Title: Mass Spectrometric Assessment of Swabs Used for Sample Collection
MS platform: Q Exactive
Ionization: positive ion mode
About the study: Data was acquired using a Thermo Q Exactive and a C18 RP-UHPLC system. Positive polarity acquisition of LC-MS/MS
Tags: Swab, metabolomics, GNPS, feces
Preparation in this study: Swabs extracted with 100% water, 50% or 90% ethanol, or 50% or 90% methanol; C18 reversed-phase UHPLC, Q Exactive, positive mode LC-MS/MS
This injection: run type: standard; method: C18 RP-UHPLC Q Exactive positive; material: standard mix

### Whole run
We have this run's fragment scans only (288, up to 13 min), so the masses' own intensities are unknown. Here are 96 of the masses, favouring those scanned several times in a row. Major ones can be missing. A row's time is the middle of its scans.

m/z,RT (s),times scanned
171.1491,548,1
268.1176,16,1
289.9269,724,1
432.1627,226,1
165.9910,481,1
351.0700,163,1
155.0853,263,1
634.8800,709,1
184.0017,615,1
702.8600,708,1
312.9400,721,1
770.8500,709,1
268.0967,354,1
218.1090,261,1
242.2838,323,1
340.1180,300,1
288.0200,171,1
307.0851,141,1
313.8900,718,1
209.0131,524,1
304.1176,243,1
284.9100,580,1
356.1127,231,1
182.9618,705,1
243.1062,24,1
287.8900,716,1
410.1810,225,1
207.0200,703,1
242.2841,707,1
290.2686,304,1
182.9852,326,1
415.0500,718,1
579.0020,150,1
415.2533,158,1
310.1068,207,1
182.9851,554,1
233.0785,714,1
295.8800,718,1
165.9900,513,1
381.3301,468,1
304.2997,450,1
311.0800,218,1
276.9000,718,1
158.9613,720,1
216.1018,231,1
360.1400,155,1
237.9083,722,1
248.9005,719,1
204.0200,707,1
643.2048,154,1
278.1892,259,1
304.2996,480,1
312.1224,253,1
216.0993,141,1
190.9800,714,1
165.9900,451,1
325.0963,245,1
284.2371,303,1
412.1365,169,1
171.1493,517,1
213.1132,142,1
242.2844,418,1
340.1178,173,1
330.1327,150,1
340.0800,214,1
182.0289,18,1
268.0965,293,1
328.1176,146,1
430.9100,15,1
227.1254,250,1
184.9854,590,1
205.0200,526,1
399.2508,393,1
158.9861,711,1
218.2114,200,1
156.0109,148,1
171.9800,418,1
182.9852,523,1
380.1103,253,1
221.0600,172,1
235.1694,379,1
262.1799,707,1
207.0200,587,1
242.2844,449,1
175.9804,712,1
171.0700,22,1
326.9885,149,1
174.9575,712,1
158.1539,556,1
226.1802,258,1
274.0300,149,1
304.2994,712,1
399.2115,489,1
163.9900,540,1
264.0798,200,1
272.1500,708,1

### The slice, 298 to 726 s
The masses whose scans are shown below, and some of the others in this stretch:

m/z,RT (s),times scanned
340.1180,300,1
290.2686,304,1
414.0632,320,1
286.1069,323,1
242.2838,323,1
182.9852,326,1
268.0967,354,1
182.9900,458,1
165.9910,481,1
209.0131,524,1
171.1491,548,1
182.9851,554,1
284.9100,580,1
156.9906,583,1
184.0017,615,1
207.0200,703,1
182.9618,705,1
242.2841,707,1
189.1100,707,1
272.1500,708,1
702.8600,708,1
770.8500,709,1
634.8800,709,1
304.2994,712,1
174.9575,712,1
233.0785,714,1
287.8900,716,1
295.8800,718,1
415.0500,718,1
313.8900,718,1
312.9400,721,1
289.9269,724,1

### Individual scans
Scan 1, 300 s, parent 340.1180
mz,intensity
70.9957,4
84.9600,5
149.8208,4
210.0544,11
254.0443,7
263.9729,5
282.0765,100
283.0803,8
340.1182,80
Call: Best ion formula, uncertain: C19H18NO5+.
Annotated peaks:
340.1182 C19H18NO5+ precursor
282.0765 C16H12NO4+ (C3H6O lost)
254.0443 C14H8NO4+ (C5H10O lost)
210.0544 C13H8NO2+ (C6H10O3 lost)

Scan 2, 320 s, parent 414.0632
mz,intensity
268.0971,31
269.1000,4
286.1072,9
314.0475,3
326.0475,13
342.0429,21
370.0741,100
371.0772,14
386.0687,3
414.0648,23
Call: Losses from the precursor: CO2 to 370.0741. Tentative formulas, best first: C12H20N3O9S2+ 0.30; C20H16NO7S+ 0.23.

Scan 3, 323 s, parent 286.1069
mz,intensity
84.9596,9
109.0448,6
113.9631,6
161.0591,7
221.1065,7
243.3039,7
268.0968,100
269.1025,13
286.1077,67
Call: Likely Coumarin 343, O=C(O)c1cc2cc3c4c(c2oc1=O)CCCN4CCC3 (C16H15NO4, [M+H]+).
Possible structures for C16H15NO4 [M+H]+ (probability):
Coumarin 343, O=C(O)c1cc2cc3c4c(c2oc1=O)CCCN4CCC3, p=0.74
none of these, p=0.26
Annotated peaks:
286.1077 C16H16NO4+ precursor
268.0968 C16H14NO3+ (H2O lost)
161.0591 C10H9O2+ (C6H7NO2 lost)

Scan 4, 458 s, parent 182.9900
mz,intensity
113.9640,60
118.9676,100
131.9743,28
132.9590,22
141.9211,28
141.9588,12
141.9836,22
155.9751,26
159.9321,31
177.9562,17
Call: Likely inorganic or metal-containing ion.

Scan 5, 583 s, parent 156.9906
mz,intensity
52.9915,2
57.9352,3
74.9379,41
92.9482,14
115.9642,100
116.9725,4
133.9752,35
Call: Likely inorganic or metal-containing ion.

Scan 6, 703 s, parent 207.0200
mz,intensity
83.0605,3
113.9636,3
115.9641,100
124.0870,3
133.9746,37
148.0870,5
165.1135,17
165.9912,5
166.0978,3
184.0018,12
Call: Unassigned.

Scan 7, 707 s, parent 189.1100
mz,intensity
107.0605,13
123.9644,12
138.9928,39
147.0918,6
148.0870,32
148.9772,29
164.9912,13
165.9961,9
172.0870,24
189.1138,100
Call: Unassigned.

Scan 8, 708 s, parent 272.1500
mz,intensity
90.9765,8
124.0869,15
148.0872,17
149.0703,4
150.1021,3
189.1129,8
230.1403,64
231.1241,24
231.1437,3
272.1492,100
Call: Losses from the precursor: C2H2O to 230.1403.

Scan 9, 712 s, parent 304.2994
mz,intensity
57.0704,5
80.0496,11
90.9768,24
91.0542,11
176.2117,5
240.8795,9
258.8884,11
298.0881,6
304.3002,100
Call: Best ion formula, uncertain: C21H38N+.

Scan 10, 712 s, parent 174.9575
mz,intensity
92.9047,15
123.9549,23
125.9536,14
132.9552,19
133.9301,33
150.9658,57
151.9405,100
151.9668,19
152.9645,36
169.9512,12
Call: Likely inorganic or metal-containing ion.

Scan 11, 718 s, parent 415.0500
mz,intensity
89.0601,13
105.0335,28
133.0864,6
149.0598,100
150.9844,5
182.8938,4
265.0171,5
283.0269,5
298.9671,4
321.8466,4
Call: Tentative formulas, best first: C17H19O8S2+ 0.13.

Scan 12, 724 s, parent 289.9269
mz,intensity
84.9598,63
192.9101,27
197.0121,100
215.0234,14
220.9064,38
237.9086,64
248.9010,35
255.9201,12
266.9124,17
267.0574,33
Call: Likely inorganic or metal-containing ion.

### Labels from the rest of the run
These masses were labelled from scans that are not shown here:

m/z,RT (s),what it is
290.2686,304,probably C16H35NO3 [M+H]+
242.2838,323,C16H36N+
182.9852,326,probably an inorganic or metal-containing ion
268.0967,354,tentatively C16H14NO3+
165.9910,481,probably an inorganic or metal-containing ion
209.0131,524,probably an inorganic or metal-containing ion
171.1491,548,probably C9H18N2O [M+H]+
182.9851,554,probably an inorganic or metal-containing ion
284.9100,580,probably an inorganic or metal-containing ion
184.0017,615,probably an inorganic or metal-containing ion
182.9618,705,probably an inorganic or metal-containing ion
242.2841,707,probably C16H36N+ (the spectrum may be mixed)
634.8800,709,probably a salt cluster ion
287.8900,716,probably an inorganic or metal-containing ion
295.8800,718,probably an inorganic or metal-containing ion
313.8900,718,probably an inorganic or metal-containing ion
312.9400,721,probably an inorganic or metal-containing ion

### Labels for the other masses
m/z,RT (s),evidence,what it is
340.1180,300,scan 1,tentatively C19H18NO5+
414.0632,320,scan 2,unknown
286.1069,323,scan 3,"likely Coumarin 343, C16H15NO4 [M+H]+, usually a lab contaminant"
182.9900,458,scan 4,probably an inorganic or metal-containing ion
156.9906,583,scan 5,probably an inorganic or metal-containing ion
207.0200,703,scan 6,unknown
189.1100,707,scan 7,unknown
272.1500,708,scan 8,unknown
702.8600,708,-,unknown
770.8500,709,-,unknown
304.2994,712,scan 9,tentatively C21H38N+
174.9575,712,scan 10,probably an inorganic or metal-containing ion
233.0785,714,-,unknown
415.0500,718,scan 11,unknown
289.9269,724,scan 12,probably an inorganic or metal-containing ion